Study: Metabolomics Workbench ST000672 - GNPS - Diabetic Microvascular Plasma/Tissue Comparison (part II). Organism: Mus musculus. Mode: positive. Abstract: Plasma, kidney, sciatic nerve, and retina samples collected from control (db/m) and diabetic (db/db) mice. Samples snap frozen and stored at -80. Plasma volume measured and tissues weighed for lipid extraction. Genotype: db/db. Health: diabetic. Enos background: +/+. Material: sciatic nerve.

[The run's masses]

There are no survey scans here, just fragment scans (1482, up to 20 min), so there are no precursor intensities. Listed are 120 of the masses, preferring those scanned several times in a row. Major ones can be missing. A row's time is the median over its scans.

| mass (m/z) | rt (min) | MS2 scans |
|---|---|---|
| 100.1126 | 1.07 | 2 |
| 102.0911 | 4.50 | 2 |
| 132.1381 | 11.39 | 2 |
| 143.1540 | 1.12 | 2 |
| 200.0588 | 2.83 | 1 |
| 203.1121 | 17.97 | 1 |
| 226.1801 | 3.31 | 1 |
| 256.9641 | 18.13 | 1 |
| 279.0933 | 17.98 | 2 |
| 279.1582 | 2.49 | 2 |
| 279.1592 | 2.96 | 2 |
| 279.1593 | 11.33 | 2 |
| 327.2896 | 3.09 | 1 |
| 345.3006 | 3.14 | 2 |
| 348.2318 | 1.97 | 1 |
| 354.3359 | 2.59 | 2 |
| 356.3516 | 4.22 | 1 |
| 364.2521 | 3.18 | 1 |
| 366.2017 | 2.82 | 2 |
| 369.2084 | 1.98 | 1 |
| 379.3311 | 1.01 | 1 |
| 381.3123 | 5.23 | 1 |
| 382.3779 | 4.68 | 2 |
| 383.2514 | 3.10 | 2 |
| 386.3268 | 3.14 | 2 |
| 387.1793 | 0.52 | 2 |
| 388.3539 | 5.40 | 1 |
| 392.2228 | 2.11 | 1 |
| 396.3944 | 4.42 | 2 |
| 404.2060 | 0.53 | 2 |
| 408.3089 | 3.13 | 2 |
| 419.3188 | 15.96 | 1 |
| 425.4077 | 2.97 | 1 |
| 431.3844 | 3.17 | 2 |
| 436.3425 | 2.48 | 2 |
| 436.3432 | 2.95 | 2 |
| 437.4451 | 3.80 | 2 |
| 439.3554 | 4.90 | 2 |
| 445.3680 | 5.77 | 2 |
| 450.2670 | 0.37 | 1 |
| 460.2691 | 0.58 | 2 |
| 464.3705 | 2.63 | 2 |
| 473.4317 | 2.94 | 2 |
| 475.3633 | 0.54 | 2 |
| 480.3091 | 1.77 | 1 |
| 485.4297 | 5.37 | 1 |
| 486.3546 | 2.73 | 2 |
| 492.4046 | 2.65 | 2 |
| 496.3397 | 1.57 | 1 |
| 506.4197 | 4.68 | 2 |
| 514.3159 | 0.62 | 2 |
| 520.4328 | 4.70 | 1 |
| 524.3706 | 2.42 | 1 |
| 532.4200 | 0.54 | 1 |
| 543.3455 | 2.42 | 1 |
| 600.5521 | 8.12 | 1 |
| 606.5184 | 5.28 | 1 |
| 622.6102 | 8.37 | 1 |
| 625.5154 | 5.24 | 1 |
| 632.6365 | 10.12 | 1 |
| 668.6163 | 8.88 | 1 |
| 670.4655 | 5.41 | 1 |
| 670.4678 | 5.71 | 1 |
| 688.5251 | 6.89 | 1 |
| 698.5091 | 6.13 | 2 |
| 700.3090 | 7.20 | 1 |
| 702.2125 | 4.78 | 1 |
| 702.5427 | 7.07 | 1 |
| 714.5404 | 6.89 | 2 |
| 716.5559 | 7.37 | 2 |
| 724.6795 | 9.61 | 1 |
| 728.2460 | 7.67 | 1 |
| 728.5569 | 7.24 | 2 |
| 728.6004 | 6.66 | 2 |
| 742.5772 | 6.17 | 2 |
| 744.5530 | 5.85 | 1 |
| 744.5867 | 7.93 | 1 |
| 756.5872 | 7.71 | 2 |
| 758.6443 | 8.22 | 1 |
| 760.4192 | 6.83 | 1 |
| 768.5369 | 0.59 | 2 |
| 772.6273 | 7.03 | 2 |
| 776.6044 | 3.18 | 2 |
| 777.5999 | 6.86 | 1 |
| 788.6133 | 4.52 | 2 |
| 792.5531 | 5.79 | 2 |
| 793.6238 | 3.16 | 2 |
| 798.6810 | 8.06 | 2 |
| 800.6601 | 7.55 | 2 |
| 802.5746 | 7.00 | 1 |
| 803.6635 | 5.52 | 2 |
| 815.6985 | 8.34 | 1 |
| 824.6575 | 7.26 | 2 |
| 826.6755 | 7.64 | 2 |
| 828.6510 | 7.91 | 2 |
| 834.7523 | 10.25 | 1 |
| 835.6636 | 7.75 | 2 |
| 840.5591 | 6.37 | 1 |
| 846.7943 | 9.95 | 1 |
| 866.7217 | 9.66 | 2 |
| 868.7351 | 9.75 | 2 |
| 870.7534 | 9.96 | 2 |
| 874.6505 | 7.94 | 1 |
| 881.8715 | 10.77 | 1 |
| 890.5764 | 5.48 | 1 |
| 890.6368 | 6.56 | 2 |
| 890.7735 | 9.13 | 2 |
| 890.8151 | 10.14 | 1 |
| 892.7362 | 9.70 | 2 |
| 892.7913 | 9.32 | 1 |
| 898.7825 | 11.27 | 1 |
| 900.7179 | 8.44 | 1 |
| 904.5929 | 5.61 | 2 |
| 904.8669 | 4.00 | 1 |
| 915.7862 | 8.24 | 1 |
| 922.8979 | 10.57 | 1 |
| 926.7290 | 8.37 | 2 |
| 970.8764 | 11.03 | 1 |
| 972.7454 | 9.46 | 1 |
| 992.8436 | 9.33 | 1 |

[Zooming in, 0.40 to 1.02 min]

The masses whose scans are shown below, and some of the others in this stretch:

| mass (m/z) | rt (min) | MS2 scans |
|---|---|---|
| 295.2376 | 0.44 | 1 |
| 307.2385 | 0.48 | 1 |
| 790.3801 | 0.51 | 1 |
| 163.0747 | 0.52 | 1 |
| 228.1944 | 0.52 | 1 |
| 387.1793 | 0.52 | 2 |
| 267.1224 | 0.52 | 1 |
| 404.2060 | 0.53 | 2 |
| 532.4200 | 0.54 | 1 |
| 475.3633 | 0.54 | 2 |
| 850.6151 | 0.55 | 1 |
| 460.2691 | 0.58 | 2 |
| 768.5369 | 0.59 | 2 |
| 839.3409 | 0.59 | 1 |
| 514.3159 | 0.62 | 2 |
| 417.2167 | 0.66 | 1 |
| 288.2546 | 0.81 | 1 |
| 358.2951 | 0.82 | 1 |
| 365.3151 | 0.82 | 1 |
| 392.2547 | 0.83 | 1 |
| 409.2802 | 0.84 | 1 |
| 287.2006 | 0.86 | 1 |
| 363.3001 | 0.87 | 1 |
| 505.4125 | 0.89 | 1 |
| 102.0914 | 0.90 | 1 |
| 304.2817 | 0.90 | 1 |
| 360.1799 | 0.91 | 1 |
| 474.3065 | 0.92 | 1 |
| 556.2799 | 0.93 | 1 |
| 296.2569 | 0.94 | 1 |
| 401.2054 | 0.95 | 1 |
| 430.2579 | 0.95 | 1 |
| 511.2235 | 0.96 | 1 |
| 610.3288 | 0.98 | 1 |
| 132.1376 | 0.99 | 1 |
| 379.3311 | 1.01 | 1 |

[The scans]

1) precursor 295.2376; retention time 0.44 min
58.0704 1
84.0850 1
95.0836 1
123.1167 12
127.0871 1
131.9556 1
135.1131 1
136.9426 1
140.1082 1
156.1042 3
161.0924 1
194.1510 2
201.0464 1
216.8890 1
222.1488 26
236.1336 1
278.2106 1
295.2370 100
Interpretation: Ion C17H31N2O2+, likely [M+H]+ of C17H30N2O2; structure open.
Annotated peaks:
- 123.1167 = C9H15+
- 222.1488 = C13H20NO2+
- 278.2106 = C17H28NO2+
- 295.2370 = precursor
Possible structures for C17H30N2O2 [M+H]+ (probability):
- CC1(C)CC(N2C(=O)CC(C(C)(C)C)C2=O)CC(C)(C)N1, p=0.07
- CCC(C)C1CC(=O)N(C2CC(C)(C)NC(C)(C)C2)C1=O, p=0.05
- CCCCC1CC(=O)N(C2CC(C)(C)NC(C)(C)C2)C1=O, p=0.04
- CC(C)CC1CC(=O)N(C2CC(C)(C)NC(C)(C)C2)C1=O, p=0.03
- not listed, p=0.81

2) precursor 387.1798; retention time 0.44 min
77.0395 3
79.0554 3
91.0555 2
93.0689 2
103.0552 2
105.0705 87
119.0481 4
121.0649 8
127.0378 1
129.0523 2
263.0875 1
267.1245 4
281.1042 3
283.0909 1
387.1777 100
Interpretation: Ion C22H27O6+, likely [M+H]+ of C22H26O6; structure open.
Annotated peaks:
- 105.0705 = C8H9+
- 121.0649 = C8H9O+
- 267.1245 = C14H19O5+
- 387.1777 = precursor
Possible structures for C22H26O6 [M+H]+ (probability):
- Cc1ccc(C2OC3COC(c4ccc(C)cc4)OC3C(C(O)CO)O2)cc1, p=0.51
- Cc1ccc(C2OCC(C3OC(c4ccc(C)cc4)OC3C(O)CO)O2)cc1, p=0.05
- Cc1ccc(C2OCC(C(O)C(O)C3COC(c4ccc(C)cc4)O3)O2)cc1, p=0.04
- not listed, p=0.40

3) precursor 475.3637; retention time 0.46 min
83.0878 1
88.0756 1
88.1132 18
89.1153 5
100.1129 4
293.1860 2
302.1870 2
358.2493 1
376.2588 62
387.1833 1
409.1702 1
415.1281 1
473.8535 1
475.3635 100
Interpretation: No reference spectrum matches. Ranked ion formulas (unconfirmed): C27H47N4O3+ 0.15. By mass alone: 100.1129 C6H14N+, 88.1132 C5H14N+.

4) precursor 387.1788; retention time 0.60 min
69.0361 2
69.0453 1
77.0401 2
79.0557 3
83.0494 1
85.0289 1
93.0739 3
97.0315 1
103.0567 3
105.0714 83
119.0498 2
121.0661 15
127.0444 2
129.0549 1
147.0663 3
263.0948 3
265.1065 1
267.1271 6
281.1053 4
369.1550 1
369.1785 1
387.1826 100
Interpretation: Composition C22H27O6+; not identified further. A better scan would help confirm this.

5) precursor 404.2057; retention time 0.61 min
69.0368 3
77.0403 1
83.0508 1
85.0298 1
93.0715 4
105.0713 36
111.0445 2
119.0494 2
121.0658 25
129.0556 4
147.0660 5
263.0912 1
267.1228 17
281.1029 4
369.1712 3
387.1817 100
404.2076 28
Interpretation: Comes out with scan 2, and together they fit one molecule, C22H26O6, as [M+H]+ there and [M+NH4]+ here. So this ion is probably C22H30NO6+.
Annotated peaks:
- 121.0658 = C8H9O+
- 147.0660 = C6H11O4+
- 267.1228 = C14H19O5+
- 387.1817 = C22H27O6+
- 404.2076 = precursor
Possible structures for C22H26O6 [M+NH4]+ (probability):
- Cc1ccc(C2OC3COC(c4ccc(C)cc4)OC3C(C(O)CO)O2)cc1, p=0.47
- Cc1cccc(C2OC3COC(c4cccc(C)c4)OC3C(C(O)CO)O2)c1, p=0.06
- Cc1ccccc1C1OC2COC(c3ccccc3C)OC2C(C(O)CO)O1, p=0.05
- Cc1ccc(C2OCC(C3OC(c4ccc(C)cc4)OC3C(O)CO)O2)cc1, p=0.04
- not listed, p=0.38

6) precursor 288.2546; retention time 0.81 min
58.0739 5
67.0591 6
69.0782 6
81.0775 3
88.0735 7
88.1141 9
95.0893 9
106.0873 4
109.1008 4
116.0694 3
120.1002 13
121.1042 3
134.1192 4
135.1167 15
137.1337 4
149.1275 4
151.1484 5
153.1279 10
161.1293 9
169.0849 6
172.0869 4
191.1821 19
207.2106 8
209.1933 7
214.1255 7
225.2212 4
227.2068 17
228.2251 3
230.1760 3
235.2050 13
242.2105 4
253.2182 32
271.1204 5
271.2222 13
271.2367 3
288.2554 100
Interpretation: Tentative composition C16H34NO3+. A better scan would help confirm this.

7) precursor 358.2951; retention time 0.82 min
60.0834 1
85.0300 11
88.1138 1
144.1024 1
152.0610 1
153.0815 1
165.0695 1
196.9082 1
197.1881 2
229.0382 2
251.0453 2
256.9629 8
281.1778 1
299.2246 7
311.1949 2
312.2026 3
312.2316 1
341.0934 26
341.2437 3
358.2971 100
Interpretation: Fragments are those of a acylcarnitine. Mass fits CAR 13:0, C20H39NO4, as [M+H]+.
Annotated peaks:
- 144.1024 = C7H14NO2+
- 358.2971 = precursor

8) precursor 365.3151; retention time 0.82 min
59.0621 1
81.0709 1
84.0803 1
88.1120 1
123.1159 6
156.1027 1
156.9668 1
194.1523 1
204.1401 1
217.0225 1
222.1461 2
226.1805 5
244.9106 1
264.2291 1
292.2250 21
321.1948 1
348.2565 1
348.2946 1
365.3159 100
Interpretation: Tentative composition C22H41N2O2+. This spectrum alone may not be enough to confirm it.

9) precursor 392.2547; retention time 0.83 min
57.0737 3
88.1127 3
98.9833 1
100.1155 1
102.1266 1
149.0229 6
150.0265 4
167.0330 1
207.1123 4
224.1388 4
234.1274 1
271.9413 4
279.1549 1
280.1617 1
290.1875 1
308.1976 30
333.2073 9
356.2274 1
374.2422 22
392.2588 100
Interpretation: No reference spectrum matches. Ranked ion formulas (unconfirmed): C21H34N3O4+ 0.41. By mass alone: 88.1127 C5H14N+.

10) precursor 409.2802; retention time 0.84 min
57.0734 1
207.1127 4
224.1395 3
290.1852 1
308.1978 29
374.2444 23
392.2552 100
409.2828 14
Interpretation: Tentative composition C21H37N4O4+.
Annotated peaks:
- 207.1127 = C11H15N2O2+
- 308.1978 = C16H26N3O3+
- 374.2444 = C21H32N3O3+
- 392.2552 = C21H34N3O4+
- 409.2828 = precursor

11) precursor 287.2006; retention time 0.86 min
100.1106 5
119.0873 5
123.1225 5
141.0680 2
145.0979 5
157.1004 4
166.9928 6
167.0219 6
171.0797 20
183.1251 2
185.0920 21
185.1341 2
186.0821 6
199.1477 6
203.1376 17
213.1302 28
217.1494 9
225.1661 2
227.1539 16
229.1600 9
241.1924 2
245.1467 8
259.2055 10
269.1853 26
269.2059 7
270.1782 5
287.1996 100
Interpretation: Tentative composition C19H27O2+. Another ion of the same compound would help confirm this.

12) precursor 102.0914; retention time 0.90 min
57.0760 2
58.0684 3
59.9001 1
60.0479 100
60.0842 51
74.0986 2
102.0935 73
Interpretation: Tentative composition C5H12NO+.

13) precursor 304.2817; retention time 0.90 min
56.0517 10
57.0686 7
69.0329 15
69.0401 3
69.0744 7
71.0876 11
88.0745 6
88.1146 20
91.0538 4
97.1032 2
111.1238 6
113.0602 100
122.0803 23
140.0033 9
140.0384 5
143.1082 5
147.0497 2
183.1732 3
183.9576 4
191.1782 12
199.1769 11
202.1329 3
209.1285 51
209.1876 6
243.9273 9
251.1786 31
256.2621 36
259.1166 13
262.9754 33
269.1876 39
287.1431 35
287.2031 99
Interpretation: Tentative composition C17H38NO3+. A better scan would help confirm this.

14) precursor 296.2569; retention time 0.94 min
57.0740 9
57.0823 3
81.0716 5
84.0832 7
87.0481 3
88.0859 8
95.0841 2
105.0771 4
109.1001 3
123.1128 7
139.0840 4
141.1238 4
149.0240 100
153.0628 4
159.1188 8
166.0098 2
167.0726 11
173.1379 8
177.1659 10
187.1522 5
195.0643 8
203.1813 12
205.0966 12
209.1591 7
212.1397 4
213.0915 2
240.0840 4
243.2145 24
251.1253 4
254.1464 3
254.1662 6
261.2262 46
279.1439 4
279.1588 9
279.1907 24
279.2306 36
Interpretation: Tentative composition C18H34NO2+. Some main peaks are unassigned, so the spectrum may be mixed.

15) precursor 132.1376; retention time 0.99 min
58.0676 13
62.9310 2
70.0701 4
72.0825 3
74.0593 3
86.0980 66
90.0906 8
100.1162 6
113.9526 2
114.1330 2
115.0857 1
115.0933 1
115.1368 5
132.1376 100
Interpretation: Composition C7H18NO+; not identified further. A better scan would help confirm this.

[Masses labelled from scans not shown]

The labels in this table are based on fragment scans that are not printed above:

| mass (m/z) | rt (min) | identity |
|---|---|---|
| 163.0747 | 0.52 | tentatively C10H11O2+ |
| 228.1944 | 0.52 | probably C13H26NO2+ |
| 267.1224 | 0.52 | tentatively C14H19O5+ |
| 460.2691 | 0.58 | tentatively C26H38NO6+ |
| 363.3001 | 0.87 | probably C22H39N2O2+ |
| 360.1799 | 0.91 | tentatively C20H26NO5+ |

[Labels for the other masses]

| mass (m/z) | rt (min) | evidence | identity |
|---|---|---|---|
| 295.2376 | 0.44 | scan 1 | probably C17H30N2O2 [M+H]+ |
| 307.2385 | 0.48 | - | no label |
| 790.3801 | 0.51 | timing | probably [2M+NH4]+ of the molecule that gives 387.1793 (C22H26O6) |
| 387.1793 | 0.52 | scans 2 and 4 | probably C22H26O6 [M+H]+ |
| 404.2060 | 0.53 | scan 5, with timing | probably [M+NH4]+ of the molecule that gives 387.1793 (C22H26O6) |
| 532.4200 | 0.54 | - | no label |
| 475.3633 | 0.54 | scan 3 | no label |
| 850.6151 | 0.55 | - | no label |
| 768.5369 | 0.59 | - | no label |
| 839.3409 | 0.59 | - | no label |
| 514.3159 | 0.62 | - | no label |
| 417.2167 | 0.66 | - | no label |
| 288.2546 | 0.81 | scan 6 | tentatively C16H34NO3+ |
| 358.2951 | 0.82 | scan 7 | CAR 13:0, C20H39NO4 [M+H]+ |
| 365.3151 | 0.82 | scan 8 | tentatively C22H41N2O2+ |
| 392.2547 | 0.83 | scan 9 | no label |
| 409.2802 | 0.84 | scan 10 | tentatively C21H37N4O4+ |
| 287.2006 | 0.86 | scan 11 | tentatively C19H27O2+ |
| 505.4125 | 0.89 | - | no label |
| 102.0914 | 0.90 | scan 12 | tentatively C5H12NO+ |
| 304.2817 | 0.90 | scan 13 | tentatively C17H38NO3+ |
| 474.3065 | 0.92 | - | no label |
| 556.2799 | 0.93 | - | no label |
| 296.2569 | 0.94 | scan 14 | tentatively C18H34NO2+ (the spectrum may be mixed) |
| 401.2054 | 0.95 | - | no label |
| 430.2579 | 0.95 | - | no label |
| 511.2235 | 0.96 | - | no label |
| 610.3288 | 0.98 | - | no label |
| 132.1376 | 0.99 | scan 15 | probably C7H18NO+ |
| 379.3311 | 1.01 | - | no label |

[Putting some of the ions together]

- At 0.52 min, 3 masses probably come from one molecule, C22H26O6: 387.1793 [M+H]+, 404.2060 [M+NH4]+ and 790.3801 [2M+NH4]+.